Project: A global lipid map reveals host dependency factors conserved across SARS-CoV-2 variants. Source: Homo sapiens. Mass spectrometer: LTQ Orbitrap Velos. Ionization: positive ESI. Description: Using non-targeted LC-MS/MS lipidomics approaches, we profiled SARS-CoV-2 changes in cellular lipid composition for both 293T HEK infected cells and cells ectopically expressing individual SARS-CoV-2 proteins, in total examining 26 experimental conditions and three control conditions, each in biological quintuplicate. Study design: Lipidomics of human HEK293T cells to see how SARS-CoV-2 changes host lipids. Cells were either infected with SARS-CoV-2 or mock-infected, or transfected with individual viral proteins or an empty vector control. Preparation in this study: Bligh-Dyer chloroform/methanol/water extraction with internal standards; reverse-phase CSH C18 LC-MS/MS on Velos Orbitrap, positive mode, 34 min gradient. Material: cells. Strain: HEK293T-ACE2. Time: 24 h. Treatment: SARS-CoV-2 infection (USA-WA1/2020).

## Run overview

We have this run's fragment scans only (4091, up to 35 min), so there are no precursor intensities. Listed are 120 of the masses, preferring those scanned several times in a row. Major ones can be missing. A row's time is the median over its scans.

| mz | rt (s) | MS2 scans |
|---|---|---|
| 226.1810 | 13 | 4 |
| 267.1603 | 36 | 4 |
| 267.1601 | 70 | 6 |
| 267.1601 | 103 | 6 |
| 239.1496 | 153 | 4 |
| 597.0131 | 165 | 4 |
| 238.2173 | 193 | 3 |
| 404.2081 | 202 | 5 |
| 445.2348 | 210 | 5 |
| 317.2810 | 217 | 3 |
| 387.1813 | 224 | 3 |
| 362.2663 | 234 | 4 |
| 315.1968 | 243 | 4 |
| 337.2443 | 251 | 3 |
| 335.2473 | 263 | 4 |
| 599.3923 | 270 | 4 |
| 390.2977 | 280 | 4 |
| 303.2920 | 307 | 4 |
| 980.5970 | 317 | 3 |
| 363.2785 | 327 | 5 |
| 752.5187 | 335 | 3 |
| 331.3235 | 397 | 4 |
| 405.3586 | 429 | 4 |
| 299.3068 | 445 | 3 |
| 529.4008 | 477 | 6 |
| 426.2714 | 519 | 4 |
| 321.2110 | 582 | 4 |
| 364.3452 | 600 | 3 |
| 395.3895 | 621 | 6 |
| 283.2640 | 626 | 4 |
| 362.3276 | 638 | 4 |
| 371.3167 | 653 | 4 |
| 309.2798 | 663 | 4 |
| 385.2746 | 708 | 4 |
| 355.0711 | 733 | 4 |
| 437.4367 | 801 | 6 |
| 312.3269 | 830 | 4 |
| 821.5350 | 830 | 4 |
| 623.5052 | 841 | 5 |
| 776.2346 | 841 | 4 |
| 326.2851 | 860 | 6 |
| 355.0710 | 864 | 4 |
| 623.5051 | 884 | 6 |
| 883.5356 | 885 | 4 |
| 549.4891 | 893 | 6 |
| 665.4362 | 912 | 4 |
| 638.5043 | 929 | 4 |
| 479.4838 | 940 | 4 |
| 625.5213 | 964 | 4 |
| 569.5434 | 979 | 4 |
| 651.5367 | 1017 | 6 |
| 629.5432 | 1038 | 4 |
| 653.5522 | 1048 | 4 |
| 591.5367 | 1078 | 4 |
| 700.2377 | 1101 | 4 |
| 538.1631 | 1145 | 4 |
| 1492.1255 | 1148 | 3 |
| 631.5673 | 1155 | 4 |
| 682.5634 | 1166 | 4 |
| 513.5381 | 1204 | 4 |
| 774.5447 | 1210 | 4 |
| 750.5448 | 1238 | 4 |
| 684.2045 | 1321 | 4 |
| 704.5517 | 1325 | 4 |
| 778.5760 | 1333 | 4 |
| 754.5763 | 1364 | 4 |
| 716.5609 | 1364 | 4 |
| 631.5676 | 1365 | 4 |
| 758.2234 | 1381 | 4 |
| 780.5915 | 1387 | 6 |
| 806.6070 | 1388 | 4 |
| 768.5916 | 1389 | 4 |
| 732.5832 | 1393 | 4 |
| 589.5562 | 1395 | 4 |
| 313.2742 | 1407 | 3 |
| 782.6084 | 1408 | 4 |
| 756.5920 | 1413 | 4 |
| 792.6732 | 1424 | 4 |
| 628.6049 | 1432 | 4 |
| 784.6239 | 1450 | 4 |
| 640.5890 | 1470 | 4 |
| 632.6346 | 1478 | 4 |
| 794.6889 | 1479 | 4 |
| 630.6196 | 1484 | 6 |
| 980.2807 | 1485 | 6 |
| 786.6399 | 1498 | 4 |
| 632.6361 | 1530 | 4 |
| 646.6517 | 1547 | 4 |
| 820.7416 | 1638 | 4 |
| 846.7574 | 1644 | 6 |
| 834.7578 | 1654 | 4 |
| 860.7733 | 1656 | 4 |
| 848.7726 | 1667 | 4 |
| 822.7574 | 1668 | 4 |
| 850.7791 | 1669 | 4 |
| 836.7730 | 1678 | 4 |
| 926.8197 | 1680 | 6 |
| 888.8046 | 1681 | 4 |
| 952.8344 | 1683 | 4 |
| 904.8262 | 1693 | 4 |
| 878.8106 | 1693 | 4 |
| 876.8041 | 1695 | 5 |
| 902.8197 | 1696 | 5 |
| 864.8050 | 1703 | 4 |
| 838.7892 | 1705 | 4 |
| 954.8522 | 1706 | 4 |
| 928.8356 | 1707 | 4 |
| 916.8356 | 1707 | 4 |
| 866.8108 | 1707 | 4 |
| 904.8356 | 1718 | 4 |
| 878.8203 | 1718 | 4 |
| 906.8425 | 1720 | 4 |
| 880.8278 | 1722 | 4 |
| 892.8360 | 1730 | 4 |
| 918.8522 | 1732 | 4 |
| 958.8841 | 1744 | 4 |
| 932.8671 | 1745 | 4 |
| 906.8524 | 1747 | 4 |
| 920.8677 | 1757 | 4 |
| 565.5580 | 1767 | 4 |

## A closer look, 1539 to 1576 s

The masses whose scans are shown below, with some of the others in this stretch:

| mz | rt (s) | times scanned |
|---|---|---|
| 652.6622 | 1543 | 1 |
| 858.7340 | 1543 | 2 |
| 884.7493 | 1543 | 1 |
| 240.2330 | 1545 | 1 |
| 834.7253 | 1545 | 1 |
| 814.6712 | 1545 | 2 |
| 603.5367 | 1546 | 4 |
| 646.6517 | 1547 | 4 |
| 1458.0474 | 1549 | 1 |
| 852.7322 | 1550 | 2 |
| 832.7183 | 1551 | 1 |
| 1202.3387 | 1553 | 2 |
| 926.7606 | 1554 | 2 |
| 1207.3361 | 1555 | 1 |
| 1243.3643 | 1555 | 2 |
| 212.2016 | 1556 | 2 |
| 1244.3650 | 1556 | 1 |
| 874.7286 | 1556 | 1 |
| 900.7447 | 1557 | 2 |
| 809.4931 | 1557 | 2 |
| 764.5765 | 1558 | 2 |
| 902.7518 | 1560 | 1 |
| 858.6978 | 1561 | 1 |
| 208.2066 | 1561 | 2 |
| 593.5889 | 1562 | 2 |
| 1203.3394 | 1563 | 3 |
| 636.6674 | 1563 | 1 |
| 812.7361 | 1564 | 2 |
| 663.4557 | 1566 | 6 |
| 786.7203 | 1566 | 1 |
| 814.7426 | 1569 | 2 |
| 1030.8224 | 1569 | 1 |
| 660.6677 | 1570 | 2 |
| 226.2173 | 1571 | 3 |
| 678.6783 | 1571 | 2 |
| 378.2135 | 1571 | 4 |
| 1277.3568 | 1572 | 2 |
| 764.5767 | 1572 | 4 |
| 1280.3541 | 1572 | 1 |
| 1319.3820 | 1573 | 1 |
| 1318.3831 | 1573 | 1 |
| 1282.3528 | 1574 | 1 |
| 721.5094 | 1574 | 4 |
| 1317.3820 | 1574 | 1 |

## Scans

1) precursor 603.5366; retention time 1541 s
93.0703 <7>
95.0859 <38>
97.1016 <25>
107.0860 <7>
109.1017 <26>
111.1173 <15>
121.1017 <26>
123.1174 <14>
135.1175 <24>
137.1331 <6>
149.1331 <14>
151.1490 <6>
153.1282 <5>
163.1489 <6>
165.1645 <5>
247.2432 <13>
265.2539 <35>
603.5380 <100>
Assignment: Ion C39H71O4+, likely [M+H-H2O]+ of C39H72O5; structure open.
Assigned peaks:
- 93.0703: C7H9+
- 95.0859: C7H11+
- 97.1016: C7H13+
- 107.0860: C8H11+
- 109.1017: C8H13+
- 111.1173: C8H15+
- 121.1017: C9H13+
- 123.1174: C9H15+
- 135.1175: C10H15+
- 137.1331: C10H17+
- 149.1331: C11H17+
- 151.1490: C11H19+
- 153.1282: C10H17O+
- 163.1489: C12H19+
- 165.1645: C12H21+
- 247.2432: C18H31+
- 265.2539: C18H33O+
- 603.5380: C39H71O4+ (precursor)

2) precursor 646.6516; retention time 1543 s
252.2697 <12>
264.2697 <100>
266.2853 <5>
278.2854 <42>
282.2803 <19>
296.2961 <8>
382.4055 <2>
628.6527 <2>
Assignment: ceramide; Cer 43:1;O2; C43H85NO3; [M+H-H2O]+.
Assigned peaks:
- 252.2697: C17H34N+
- 264.2697: C18H34N+
- 266.2853: C18H36N+
- 278.2854: C19H36N+
- 282.2803: C18H36NO+
- 296.2961: C19H38NO+

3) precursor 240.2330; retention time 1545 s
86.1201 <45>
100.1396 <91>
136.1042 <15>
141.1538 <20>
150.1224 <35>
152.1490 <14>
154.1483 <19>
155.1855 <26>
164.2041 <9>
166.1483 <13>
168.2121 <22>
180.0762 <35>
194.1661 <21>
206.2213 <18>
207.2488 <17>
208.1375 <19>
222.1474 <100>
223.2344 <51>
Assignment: Ion formula probably C15H30NO+. Some main peaks are unassigned, so the spectrum may be mixed.

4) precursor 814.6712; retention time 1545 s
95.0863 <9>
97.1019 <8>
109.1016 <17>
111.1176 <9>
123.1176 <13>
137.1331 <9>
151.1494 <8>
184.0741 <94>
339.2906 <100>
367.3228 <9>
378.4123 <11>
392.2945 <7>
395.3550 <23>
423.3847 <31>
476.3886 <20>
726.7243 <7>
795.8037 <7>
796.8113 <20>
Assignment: Ion formula C47H93NO7P+; adduct and structure open.
Assigned peaks:
- 95.0863: C7H11+
- 97.1019: C7H13+
- 109.1016: C8H13+
- 111.1176: C8H15+
- 123.1176: C9H15+
- 137.1331: C10H17+
- 151.1494: C11H19+
- 184.0741: C5H15NO4P+
- 339.2906: C21H39O3+
- 367.3228: C23H43O3+
- 378.4123: C26H52N+
- 392.2945: C20H43NO4P+
- 395.3550: C25H47O3+
- 423.3847: C27H51O3+
- 476.3886: C26H55NO4P+

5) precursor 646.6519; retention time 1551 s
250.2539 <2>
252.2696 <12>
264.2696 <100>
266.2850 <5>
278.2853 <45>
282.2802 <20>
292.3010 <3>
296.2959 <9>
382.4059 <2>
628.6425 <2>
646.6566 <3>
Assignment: ceramide; Cer 43:1;O2; C43H85NO3; [M+H-H2O]+.
Assigned peaks:
- 252.2696: C17H34N+
- 264.2696: C18H34N+
- 266.2850: C18H36N+
- 278.2853: C19H36N+
- 282.2802: C18H36NO+
- 296.2959: C19H38NO+
- 646.6566: C43H84NO2+ (precursor)

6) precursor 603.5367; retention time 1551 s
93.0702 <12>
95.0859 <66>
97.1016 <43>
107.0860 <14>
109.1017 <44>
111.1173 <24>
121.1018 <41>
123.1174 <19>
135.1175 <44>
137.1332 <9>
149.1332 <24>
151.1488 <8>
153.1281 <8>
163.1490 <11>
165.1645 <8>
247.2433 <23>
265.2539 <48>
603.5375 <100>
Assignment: Ion formula C39H71O4+; adduct and structure open.
Assigned peaks:
- 93.0702: C7H9+
- 95.0859: C7H11+
- 97.1016: C7H13+
- 107.0860: C8H11+
- 109.1017: C8H13+
- 111.1173: C8H15+
- 121.1018: C9H13+
- 123.1174: C9H15+
- 135.1175: C10H15+
- 137.1332: C10H17+
- 149.1332: C11H17+
- 151.1488: C11H19+
- 153.1281: C10H17O+
- 163.1490: C12H19+
- 165.1645: C12H21+
- 247.2433: C18H31+
- 265.2539: C18H33O+
- 603.5375: C39H71O4+ (precursor)

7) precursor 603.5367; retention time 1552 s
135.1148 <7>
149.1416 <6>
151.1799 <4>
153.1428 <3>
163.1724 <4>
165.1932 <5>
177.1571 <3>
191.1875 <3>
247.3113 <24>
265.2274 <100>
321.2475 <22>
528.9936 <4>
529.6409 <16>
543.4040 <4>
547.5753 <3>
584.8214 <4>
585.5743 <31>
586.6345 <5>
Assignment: Ion formula probably C39H71O4+. Some main peaks are unassigned, so the spectrum may be mixed.

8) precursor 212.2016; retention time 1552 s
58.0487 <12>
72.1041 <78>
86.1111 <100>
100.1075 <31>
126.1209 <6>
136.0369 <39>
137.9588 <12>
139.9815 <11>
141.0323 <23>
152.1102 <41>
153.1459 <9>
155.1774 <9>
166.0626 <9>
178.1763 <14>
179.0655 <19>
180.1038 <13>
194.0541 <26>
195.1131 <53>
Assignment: Ion formula probably C13H26NO+. Some main peaks are unassigned, so the spectrum may be mixed.

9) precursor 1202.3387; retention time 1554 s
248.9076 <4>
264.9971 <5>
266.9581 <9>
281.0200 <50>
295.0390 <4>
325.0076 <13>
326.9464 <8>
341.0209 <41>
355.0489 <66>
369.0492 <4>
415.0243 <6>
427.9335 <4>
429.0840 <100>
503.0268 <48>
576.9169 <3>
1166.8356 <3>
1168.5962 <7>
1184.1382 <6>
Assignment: Reads as siloxane background ion. A better scan would help confirm this.

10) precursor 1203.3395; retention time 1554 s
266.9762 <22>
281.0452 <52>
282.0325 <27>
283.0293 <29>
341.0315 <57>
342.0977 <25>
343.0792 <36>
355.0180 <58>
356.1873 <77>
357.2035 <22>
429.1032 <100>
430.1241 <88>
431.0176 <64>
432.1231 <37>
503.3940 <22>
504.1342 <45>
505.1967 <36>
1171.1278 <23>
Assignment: Reads as siloxane background ion. A better scan would help confirm this.

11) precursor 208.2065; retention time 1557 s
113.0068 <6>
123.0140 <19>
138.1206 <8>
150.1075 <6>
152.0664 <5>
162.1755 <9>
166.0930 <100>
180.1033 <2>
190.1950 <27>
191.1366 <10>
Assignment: Ion formula probably C14H26N+. Some main peaks are unassigned, so the spectrum may be mixed.

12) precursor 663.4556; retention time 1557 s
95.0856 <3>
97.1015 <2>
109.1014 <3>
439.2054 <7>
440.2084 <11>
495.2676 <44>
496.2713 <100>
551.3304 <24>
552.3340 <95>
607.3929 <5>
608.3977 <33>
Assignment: [M+H]+ of C42H63O4P, probably Tris(2,4-di-tert-butylphenyl)phosphate, CC(C)(C)c1ccc(OP(=O)(Oc2ccc(C(C)(C)C)cc2C(C)(C)C)Oc2ccc(C(C)(C)C)cc2C(C)(C)C)c(C(C)(C)C)c1.

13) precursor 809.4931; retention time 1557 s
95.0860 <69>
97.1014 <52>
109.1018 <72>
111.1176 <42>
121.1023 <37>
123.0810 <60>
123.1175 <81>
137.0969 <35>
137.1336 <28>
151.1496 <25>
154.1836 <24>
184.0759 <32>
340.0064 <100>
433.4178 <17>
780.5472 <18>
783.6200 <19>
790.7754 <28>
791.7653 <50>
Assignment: Small ions: 137.1336 C10H17+, 137.0969 C9H13O+, 123.1175 C9H15+, 123.0810 C8H11O+, 121.1023 C9H13+, 111.1176 C8H15+, 109.1018 C8H13+, 97.1014 C7H13+, 95.0860 C7H11+. No confident formula. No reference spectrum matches.

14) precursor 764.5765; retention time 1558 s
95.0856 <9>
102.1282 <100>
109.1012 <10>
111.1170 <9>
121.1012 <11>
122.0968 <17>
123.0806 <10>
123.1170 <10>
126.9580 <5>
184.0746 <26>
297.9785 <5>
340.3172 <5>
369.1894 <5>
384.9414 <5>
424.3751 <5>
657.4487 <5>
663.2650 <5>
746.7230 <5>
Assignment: Small ions: 123.1170 C9H15+, 122.0968 C8H12N+, 121.1012 C9H13+, 111.1170 C8H15+, 109.1012 C8H13+, 102.1282 C6H16N+, 95.0856 C7H11+. No confident formula. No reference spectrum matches.

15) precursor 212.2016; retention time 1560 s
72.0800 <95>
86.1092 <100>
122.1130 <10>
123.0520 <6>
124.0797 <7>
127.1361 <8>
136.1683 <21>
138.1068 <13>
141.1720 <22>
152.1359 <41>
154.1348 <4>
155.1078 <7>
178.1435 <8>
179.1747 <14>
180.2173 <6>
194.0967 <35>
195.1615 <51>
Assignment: Ion formula probably C13H26NO+.

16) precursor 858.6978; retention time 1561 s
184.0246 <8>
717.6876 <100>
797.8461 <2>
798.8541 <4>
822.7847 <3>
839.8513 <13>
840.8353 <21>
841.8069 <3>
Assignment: Ion formula C49H97NO8P+; adduct and structure open. A better scan would help confirm this.

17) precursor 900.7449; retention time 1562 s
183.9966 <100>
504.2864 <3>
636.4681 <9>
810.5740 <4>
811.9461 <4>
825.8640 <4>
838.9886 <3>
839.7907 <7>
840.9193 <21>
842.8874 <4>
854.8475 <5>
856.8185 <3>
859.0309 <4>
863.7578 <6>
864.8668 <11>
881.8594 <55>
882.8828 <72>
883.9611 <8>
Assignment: Ion formula probably C52H103NO8P+. A better scan would help confirm this. Some main peaks are unassigned, so the spectrum may be mixed.

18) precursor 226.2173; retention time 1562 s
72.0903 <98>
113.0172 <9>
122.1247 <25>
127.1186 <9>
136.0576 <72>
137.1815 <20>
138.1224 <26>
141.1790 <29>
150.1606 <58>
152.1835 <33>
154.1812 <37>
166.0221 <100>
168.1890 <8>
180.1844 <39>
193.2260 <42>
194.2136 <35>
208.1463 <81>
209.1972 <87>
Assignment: Ion formula probably C14H28NO+. A better scan would help confirm this. Some main peaks are unassigned, so the spectrum may be mixed.

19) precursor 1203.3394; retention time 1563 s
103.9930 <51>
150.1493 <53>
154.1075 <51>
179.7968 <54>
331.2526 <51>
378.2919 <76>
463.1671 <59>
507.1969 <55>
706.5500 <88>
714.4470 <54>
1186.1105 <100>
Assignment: Reads as siloxane background ion. A better scan would help confirm this.

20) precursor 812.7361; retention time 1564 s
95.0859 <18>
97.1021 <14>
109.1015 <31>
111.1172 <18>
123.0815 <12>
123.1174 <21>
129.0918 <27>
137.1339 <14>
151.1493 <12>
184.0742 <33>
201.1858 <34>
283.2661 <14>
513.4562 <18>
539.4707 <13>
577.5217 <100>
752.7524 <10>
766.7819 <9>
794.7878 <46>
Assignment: Small ions: 151.1493 C11H19+, 129.0918 C7H13O2+, 123.1174 C9H15+, 123.0815 C8H11O+, 111.1172 C8H15+, 109.1015 C8H13+, 97.1021 C7H13+, 95.0859 C7H11+. No confident formula. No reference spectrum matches.

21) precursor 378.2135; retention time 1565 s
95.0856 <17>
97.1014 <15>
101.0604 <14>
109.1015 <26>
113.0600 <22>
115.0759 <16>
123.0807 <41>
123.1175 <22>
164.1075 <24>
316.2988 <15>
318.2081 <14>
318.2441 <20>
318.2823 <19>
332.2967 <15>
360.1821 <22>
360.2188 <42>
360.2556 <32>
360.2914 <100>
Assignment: Small ions: 164.1075 C10H14NO+, 123.1175 C9H15+, 123.0807 C8H11O+, 115.0759 C6H11O2+, 113.0600 C6H9O2+, 109.1015 C8H13+, 101.0604 C5H9O2+, 97.1014 C7H13+, 95.0856 C7H11+. No confident formula. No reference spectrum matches.

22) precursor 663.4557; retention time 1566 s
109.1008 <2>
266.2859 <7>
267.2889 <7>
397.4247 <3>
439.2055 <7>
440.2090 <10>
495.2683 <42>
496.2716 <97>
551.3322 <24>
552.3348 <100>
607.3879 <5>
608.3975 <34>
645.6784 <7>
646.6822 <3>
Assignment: [M+H]+ of C42H63O4P, probably Tris(2,4-di-tert-butylphenyl)phosphate, CC(C)(C)c1ccc(OP(=O)(Oc2ccc(C(C)(C)C)cc2C(C)(C)C)Oc2ccc(C(C)(C)C)cc2C(C)(C)C)c(C(C)(C)C)c1.

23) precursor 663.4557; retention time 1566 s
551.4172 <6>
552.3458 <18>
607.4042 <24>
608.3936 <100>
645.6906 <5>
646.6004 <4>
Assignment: Ion formula C42H64O4P+; adduct and structure open. A better scan would help confirm this.

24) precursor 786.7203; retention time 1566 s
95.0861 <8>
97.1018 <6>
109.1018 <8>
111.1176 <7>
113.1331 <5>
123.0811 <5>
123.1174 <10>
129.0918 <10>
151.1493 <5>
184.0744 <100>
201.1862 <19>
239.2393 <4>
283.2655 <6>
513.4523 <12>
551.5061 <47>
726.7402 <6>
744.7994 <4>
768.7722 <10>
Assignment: Small ions: 151.1493 C11H19+, 129.0918 C7H13O2+, 123.1174 C9H15+, 113.1331 C8H17+, 111.1176 C8H15+, 109.1018 C8H13+, 97.1018 C7H13+, 95.0861 C7H11+. No confident formula. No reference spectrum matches.

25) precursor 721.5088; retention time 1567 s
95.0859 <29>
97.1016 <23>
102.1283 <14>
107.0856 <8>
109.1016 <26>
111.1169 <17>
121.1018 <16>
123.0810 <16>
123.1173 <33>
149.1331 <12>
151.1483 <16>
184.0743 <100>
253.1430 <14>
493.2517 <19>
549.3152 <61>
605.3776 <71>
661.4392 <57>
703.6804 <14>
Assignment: Small ions: 151.1483 C11H19+, 149.1331 C11H17+, 123.1173 C9H15+, 123.0810 C8H11O+, 121.1018 C9H13+, 111.1169 C8H15+, 109.1016 C8H13+, 107.0856 C8H11+, 102.1283 C6H16N+, 97.1016 C7H13+, 95.0859 C7H11+. No confident formula. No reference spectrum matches.

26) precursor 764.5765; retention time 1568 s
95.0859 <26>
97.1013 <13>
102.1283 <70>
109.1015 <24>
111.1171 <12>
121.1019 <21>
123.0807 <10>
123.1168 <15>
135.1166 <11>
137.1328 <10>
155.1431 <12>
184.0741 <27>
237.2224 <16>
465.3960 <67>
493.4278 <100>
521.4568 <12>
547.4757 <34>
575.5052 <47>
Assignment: Small ions: 137.1328 C10H17+, 123.1168 C9H15+, 123.0807 C8H11O+, 121.1019 C9H13+, 111.1171 C8H15+, 109.1015 C8H13+, 102.1283 C6H16N+, 97.1013 C7H13+, 95.0859 C7H11+. No confident formula. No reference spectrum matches.

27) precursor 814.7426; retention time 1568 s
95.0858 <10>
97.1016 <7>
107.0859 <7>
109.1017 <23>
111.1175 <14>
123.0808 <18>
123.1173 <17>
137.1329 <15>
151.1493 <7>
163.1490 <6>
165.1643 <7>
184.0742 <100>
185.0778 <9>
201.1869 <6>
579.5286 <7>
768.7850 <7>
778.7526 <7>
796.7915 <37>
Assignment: Small ions: 165.1643 C12H21+, 163.1490 C12H19+, 151.1493 C11H19+, 137.1329 C10H17+, 123.1173 C9H15+, 123.0808 C8H11O+, 111.1175 C8H15+, 109.1017 C8H13+, 107.0859 C8H11+, 97.1016 C7H13+, 95.0858 C7H11+. No confident formula. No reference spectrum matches.

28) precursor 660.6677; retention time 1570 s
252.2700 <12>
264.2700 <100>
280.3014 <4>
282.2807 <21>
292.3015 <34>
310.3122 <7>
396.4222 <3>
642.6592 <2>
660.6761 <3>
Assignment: Fragments are those of a ceramide. Mass fits Cer 44:1;O2, C44H87NO3, as [M+H-H2O]+. Only the total of carbons and double bonds is known.
Assigned peaks:
- 252.2700: C17H34N+
- 264.2700: C18H34N+
- 280.3014: C19H38N+
- 282.2807: C18H36NO+
- 292.3015: C20H38N+
- 310.3122: C20H40NO+

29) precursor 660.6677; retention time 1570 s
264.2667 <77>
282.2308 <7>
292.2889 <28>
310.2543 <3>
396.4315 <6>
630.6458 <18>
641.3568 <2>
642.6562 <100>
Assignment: Ion formula probably C44H86NO2+.

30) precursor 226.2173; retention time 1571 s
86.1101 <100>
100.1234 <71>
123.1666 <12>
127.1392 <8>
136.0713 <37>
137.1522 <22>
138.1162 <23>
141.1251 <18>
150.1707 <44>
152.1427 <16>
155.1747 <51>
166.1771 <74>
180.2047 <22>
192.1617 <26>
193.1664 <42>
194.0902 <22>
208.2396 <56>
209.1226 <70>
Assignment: Ion formula probably C14H28NO+. Some main peaks are unassigned, so the spectrum may be mixed.

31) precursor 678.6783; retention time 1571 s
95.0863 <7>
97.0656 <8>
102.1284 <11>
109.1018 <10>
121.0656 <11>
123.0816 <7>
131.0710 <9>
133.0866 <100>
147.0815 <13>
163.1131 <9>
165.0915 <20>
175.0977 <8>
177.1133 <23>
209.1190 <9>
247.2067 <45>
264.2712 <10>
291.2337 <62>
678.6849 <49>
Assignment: Ion formula probably C44H88NO3+. A better scan would help confirm this.
Assigned peaks:
- 95.0863: C7H11+
- 97.0656: C6H9O+
- 102.1284: C6H16N+
- 109.1018: C8H13+
- 121.0656: C8H9O+
- 123.0816: C8H11O+
- 131.0710: C6H11O3+
- 147.0815: C10H11O+
- 163.1131: C11H15O+
- 165.0915: C10H13O2+
- 247.2067: C17H27O+
- 291.2337: C19H31O2+
- 678.6849: C44H88NO3+ (precursor)

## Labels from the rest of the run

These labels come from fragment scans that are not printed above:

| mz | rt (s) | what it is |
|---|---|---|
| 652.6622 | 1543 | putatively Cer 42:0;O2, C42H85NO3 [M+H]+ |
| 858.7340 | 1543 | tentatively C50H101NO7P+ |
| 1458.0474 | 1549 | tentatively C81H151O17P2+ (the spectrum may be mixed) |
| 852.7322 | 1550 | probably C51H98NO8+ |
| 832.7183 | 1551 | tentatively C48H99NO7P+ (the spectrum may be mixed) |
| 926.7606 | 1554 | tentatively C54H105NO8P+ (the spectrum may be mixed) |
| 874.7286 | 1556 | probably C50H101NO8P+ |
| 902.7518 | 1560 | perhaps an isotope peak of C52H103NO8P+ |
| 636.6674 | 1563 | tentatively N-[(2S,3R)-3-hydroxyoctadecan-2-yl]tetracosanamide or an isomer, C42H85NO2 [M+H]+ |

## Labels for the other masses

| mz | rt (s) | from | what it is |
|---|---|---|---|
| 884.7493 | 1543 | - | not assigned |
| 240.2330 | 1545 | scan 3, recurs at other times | tentatively C15H30NO+ (the spectrum may be mixed) (perhaps background, or a peak's tail) |
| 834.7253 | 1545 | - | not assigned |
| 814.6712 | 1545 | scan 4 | C47H93NO7P+ |
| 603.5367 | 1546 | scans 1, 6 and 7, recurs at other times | probably C39H72O5 [M+H-H2O]+ (perhaps background, or a peak's tail) |
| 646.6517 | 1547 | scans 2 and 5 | Cer 43:1;O2, C43H85NO3 [M+H-H2O]+ |
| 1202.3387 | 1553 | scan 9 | probably a siloxane background ion |
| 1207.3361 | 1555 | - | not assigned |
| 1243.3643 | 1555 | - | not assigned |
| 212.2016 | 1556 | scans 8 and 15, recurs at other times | tentatively C13H26NO+ (the spectrum may be mixed) (perhaps background, or a peak's tail) |
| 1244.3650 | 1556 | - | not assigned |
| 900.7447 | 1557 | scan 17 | tentatively C52H103NO8P+ (the spectrum may be mixed) |
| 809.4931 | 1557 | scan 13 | not assigned |
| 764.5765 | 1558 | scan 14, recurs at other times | not assigned (perhaps background, or a peak's tail) |
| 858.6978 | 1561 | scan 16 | probably C49H97NO8P+ |
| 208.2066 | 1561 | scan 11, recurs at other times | tentatively C14H26N+ (the spectrum may be mixed) (perhaps background, or a peak's tail) |
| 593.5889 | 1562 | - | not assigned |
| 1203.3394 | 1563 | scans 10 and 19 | probably a siloxane background ion |
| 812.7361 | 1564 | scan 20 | not assigned |
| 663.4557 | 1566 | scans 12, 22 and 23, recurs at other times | likely Tris(2,4-di-tert-butylphenyl)phosphate, C42H63O4P [M+H]+, usually a lab contaminant (perhaps background, or a peak's tail) |
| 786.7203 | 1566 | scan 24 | not assigned |
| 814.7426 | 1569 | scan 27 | not assigned |
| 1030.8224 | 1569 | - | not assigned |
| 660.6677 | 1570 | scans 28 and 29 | Cer 44:1;O2, C44H87NO3 [M+H-H2O]+ |
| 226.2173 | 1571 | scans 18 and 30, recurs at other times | tentatively C14H28NO+ (the spectrum may be mixed) (perhaps background, or a peak's tail) |
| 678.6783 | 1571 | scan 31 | tentatively C44H88NO3+ |
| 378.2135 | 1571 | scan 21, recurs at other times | not assigned (perhaps background, or a peak's tail) |
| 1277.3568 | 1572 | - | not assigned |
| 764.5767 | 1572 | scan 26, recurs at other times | not assigned (perhaps background, or a peak's tail) |
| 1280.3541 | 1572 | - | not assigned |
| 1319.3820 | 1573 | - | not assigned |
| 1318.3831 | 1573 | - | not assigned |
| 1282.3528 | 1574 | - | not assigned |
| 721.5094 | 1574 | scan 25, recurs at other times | not assigned (perhaps background, or a peak's tail) |
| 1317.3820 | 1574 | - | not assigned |